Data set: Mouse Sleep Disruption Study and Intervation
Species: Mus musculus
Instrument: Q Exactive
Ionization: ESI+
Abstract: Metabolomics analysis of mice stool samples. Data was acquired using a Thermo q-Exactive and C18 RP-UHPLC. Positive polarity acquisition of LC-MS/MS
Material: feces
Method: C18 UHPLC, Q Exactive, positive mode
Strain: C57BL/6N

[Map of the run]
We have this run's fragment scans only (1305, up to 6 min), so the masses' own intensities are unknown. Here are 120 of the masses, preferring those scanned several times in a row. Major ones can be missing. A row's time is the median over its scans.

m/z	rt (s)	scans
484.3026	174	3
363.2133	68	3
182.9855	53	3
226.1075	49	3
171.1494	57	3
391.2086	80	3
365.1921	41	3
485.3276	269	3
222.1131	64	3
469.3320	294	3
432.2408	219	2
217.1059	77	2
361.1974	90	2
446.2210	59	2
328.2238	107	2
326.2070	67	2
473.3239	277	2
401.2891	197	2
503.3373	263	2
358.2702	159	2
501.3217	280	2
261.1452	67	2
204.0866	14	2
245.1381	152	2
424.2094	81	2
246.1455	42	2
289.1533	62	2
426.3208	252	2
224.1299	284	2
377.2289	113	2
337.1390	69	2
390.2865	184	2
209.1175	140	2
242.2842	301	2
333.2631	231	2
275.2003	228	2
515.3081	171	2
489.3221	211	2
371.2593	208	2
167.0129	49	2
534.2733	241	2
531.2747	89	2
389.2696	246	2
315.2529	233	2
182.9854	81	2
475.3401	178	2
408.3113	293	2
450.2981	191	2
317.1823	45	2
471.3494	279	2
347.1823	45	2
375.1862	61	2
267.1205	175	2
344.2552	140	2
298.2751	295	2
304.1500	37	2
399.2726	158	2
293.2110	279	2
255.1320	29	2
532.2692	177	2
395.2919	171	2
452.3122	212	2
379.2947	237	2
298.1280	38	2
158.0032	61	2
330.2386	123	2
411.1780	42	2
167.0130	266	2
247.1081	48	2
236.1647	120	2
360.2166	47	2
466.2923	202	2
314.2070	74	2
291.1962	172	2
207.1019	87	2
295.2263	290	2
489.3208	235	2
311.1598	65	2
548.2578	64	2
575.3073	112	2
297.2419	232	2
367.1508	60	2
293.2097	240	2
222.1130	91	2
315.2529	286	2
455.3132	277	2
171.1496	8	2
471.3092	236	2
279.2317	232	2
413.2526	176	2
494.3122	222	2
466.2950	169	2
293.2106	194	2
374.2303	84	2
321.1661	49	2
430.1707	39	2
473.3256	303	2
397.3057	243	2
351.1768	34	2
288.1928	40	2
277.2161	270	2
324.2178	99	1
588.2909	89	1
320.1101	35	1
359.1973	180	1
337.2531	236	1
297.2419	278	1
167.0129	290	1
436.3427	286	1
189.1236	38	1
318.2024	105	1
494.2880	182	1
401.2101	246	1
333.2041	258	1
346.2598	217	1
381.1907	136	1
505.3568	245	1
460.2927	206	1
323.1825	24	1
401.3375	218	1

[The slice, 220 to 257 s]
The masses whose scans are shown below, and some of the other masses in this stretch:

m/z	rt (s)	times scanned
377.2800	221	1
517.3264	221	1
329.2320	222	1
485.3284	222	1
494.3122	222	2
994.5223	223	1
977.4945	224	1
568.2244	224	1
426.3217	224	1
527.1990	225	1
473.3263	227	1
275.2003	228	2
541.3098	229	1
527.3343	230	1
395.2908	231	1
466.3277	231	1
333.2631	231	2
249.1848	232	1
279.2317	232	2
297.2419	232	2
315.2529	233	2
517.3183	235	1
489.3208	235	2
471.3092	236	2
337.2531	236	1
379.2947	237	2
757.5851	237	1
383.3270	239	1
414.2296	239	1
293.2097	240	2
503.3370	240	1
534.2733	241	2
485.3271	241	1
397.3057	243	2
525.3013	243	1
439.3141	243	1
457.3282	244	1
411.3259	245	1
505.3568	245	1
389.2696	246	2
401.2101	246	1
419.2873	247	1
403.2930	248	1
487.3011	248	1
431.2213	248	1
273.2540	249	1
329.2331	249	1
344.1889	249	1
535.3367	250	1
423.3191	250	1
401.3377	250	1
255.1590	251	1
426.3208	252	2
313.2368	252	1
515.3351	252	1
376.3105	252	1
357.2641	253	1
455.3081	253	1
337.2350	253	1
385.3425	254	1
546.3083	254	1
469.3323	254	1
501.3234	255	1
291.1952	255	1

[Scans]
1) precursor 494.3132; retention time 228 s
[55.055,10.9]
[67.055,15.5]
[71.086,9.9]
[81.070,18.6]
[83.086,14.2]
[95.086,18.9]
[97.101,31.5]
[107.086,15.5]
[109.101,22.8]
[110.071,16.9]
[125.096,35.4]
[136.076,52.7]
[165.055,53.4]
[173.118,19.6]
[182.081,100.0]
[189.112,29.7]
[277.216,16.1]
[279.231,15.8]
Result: C27H44NO7+; most likely C27H43NO7 as [M+H]+. No structure assigned. Estimated probability 0.88. Class: Carboxylic acids and derivatives. This scan alone may not settle the call.

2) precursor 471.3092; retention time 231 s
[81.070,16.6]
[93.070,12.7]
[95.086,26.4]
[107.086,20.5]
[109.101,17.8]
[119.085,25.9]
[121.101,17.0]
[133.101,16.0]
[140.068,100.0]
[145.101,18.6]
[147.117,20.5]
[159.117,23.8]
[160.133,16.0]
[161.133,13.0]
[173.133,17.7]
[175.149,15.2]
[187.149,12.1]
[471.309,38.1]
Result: Ion formula C29H43O5+; adduct and structure open. Estimated probability 0.91.

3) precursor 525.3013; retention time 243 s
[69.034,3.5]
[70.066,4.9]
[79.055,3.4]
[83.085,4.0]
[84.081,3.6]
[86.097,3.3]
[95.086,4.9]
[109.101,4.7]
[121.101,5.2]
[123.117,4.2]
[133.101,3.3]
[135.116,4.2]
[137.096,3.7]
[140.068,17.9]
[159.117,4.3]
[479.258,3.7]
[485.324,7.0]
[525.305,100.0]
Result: Losses from the precursor: C2H6O to 479.258. By mass alone: 159.117 C12H15+, 123.117 C9H15+, 109.101 C8H13+, 95.086 C7H11+, 70.066 C4H8N+. No formula scored well. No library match.

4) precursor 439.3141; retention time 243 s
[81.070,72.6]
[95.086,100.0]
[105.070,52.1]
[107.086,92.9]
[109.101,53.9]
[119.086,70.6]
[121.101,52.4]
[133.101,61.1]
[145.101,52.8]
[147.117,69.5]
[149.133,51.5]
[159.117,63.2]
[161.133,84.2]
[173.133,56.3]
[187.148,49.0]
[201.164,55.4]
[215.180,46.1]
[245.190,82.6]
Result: Ion formula probably C24H43N2O5+. This ion alone may not settle the call. Estimated probability 0.76.

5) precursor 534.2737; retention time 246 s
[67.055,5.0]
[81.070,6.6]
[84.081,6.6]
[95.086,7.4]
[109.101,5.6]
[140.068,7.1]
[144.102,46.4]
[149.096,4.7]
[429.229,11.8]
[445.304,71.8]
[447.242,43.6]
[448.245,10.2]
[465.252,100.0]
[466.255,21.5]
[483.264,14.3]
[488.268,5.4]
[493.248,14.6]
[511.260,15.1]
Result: By mass alone: 109.101 C8H13+, 95.086 C7H11+, 84.081 C5H10N+, 81.070 C6H9+, 67.055 C5H7+. Tentative formulas, best first: C25H44NO9S+ 0.30. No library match.

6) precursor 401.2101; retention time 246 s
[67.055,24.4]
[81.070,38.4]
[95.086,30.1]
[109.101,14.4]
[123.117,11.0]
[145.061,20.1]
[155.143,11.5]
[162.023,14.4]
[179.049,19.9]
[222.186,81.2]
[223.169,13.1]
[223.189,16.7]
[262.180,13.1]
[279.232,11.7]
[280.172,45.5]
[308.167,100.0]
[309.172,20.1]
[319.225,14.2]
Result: C19H33N2O5S+; most likely C19H32N2O5S as [M+H]+. No structure assigned. Estimated probability 0.74. Class: Carboxylic acids and derivatives. This scan alone may not settle the call.

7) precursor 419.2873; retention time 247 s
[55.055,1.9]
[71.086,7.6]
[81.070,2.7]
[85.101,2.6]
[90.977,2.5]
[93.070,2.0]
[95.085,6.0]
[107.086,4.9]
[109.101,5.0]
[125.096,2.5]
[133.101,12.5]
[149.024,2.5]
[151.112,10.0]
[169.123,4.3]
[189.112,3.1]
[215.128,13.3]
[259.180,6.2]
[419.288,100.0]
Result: Ion formula probably C22H40N2NaO4+. This ion alone may not settle the call. Estimated probability 0.84.

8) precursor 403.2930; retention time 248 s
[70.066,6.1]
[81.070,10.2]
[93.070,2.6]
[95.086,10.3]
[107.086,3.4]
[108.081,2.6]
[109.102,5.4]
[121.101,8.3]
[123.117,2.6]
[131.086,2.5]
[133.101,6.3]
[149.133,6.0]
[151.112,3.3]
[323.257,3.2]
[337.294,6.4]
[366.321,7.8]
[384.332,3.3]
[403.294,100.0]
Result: C22H40N2NaO3+; most likely C22H40N2O3 as [M+Na]+. No structure assigned. This ion alone may not settle the call. Estimated probability 0.79.

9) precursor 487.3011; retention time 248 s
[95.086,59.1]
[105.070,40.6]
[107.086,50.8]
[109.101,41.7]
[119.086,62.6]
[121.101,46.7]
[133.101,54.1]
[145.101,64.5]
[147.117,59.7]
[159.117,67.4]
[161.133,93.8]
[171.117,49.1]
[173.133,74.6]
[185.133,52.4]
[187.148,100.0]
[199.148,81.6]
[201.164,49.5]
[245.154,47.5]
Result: Ion formula probably C27H44NaO6+. This ion alone may not settle the call. Estimated probability 0.69.

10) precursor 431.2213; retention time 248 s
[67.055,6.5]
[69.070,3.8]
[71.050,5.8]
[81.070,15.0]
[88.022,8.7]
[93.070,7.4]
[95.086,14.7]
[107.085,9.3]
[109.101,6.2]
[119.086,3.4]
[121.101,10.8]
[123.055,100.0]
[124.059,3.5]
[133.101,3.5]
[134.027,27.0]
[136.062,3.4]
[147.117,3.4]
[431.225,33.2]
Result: By mass alone: 121.101 C9H13+, 107.085 C8H11+, 95.086 C7H11+, 93.070 C7H9+, 81.070 C6H9+. Tentative formulas, best first: C20H35N2O6S+ 0.21. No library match.

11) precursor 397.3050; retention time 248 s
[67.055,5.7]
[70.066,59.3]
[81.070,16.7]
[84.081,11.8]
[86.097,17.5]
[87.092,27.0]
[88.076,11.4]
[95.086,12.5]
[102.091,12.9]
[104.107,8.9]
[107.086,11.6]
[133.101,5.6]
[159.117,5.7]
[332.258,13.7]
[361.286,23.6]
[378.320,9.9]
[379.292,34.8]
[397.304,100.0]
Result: Losses from the precursor: 2 H2O to 361.286. Ion formula probably C22H41N2O4+. Estimated probability 0.73.

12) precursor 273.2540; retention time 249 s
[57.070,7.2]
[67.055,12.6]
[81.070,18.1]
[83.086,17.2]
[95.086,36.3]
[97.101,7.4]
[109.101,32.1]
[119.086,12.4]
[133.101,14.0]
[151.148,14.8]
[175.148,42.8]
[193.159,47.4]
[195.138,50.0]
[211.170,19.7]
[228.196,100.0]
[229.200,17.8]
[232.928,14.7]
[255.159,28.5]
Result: Losses from the precursor: C2H7N to 228.196. By mass alone: 151.148 C11H19+, 109.101 C8H13+, 95.086 C7H11+, 83.086 C6H11+, 81.070 C6H9+. No formula scored well. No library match.

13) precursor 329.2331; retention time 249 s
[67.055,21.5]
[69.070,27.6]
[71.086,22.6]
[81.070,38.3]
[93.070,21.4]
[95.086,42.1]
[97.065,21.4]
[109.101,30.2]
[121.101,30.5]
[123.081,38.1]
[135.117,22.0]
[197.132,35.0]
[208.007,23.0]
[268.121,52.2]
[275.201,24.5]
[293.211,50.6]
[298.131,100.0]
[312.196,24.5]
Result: Losses from the precursor: 2 H2O to 293.211, 3 H2O to 275.201. C18H33O5+; most likely C18H32O5 as [M+H]+. No structure assigned. Estimated probability 0.86.

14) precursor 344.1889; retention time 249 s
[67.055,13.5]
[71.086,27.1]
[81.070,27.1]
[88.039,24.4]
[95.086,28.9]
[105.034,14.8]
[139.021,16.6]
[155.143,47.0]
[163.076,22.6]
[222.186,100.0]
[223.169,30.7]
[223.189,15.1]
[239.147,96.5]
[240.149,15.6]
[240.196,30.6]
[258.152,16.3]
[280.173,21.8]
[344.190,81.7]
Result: Losses from the precursor: CH2O2 + H2O to 280.173. C17H30NO4S+; most likely C17H29NO4S as [M+H]+. No structure assigned. Estimated probability 0.78. Class: Carboxylic acids and derivatives.

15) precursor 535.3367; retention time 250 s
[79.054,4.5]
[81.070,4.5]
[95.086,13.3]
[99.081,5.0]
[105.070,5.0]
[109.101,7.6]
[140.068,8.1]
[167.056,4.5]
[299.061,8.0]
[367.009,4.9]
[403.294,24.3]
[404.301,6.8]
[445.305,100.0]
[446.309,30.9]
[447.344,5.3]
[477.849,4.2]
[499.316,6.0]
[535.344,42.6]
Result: Losses from the precursor: C5H8O4 to 403.294. By mass alone: 109.101 C8H13+, 105.070 C8H9+, 95.086 C7H11+. No formula scored well. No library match.

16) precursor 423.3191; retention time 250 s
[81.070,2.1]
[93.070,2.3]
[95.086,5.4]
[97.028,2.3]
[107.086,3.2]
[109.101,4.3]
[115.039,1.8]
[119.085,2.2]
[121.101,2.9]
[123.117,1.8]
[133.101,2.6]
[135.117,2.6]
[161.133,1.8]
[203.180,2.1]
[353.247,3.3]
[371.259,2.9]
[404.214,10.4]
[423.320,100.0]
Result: Ion formula probably C24H43N2O4+. This scan alone may not settle the call. Estimated probability 0.76.

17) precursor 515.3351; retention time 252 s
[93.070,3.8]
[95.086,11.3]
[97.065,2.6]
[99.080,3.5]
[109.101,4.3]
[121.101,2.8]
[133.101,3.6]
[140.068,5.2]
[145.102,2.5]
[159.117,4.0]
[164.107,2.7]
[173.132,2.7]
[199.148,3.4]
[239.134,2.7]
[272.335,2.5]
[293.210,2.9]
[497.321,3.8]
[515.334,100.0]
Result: By mass alone: 159.117 C12H15+, 133.101 C10H13+, 109.101 C8H13+, 95.086 C7H11+, 93.070 C7H9+. No formula scored well. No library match.

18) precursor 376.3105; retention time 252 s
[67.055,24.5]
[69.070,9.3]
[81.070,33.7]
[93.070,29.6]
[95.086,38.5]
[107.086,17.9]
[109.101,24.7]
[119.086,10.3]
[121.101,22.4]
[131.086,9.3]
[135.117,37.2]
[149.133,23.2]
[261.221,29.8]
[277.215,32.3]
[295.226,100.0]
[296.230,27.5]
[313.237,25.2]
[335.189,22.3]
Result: By mass alone: 135.117 C10H15+, 109.101 C8H13+, 95.086 C7H11+, 93.070 C7H9+, 81.070 C6H9+. No formula scored well. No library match.

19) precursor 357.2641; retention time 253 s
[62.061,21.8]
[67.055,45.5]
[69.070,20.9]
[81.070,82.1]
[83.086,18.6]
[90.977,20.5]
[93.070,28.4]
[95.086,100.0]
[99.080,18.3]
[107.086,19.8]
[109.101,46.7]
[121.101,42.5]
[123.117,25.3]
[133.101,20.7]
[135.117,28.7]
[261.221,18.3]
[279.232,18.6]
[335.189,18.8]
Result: C20H37O5+; most likely C20H36O5 as [M+H]+. No structure assigned. Estimated probability 0.79.

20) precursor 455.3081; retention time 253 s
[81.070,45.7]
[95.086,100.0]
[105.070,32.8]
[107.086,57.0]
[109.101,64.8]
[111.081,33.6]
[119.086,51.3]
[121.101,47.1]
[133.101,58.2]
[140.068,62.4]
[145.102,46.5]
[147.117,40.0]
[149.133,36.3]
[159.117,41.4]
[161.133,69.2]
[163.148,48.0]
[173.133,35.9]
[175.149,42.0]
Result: By mass alone: 161.133 C12H17+, 133.101 C10H13+, 109.101 C8H13+, 107.086 C8H11+, 95.086 C7H11+. No formula scored well. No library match.

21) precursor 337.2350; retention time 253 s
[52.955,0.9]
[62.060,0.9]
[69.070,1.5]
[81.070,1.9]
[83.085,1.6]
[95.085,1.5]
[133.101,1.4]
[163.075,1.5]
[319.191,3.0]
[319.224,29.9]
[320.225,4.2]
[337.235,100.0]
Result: C18H34NaO4+; most likely C18H34O4 as [M+Na]+. No structure assigned. Estimated probability 0.95.

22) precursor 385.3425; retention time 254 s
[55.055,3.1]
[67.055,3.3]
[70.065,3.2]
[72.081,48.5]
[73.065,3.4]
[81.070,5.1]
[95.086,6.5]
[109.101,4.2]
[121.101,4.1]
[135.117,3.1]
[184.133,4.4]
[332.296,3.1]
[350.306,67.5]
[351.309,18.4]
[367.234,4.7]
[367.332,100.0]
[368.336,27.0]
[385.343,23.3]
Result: C22H45N2O3+; most likely C22H44N2O3 as [M+H]+. No structure assigned. Estimated probability 0.98.

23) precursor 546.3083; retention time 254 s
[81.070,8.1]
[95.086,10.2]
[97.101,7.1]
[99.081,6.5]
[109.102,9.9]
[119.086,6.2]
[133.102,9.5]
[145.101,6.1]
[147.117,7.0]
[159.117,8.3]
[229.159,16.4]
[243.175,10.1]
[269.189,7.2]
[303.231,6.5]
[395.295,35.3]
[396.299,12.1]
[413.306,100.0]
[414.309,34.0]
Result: Ion formula probably C27H48NO8S+.

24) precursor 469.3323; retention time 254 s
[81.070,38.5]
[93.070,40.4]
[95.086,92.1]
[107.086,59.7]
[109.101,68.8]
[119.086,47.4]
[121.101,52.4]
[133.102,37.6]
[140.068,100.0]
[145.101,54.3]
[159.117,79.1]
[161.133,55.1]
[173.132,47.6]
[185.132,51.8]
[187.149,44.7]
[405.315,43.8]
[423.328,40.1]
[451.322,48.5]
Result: Losses from the precursor: H2O to 451.322, CH2O2 to 423.328, CH2O2 + H2O to 405.315. Ion formula C30H45O4+; adduct and structure open. Estimated probability 1.00. Class: Prenol lipids.

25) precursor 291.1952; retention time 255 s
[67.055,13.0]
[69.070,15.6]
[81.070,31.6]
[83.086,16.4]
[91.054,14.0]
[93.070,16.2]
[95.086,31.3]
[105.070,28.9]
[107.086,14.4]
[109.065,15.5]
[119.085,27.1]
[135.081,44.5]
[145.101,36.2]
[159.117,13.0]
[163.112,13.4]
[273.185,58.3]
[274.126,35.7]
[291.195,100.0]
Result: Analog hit: FA 18:3;O2 | [M+H-H2O]+ | delta -2.0157 | -H2. Ion formula C18H27O3+. The link is tentative.

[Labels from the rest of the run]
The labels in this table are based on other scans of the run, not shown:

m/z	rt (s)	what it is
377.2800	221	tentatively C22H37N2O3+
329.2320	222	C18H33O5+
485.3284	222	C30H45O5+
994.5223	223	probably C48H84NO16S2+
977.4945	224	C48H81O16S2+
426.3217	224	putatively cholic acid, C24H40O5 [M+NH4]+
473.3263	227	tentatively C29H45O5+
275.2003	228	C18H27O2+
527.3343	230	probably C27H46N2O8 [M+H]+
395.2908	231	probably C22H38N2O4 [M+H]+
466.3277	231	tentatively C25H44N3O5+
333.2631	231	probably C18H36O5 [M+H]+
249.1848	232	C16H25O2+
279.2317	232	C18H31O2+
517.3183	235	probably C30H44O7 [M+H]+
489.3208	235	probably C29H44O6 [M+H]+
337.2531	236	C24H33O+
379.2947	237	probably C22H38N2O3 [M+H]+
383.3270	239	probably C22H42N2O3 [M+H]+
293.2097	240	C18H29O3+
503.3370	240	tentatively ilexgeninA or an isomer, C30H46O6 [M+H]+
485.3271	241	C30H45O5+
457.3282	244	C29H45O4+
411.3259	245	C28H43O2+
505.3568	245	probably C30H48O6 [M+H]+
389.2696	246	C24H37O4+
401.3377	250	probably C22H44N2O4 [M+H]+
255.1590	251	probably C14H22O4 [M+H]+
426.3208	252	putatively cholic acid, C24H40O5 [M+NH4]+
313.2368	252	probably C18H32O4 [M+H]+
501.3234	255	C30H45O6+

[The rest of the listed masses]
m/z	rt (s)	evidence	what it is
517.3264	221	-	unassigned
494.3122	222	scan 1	probably C27H43NO7 [M+H]+
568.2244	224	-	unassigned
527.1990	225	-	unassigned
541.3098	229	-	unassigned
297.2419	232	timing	probably [M+H-2H2O]+ of the molecule that gives 333.2631 (C18H36O5)
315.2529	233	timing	probably [M+H-H2O]+ of the molecule that gives 333.2631 (C18H36O5)
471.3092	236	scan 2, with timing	probably [M+H-H2O]+ of the molecule that gives 489.3208 (C29H44O6)
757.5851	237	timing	probably [2M+H]+ of the molecule that gives 379.2947 (C22H38N2O3)
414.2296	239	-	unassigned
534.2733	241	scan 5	unassigned
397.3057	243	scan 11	tentatively C22H41N2O4+
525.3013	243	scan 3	unassigned
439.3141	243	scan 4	tentatively C24H43N2O5+
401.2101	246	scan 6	probably C19H32N2O5S [M+H]+
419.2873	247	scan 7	tentatively C22H40N2NaO4+
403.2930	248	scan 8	probably C22H40N2O3 [M+Na]+
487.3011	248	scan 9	tentatively C27H44NaO6+
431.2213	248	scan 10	unassigned
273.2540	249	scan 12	unassigned
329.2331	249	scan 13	probably C18H32O5 [M+H]+
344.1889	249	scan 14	probably C17H29NO4S [M+H]+
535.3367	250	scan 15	unassigned
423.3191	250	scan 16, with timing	tentatively C24H43N2O4+, though it may just be [M+Na]+ of the molecule that gives 401.3377 (C22H44N2O4)
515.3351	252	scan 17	unassigned
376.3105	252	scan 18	unassigned
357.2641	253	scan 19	probably C20H36O5 [M+H]+
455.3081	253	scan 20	unassigned
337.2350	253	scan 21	probably C18H34O4 [M+Na]+
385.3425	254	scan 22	probably C22H44N2O3 [M+H]+
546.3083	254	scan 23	tentatively C27H48NO8S+
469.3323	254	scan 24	C30H45O4+
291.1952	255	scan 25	C18H27O3+

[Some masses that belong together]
- At 231 s, 3 masses probably come from one molecule, C18H36O5: 333.2631 [M+H]+, 315.2529 [M+H-H2O]+ and 297.2419 [M+H-2H2O]+.
- At 235 s, 2 masses probably come from one molecule, C29H44O6: 489.3208 [M+H]+ and 471.3092 [M+H-H2O]+.
- At 237 s, 2 masses probably come from one molecule, C22H38N2O3: 379.2947 [M+H]+ and 757.5851 [2M+H]+.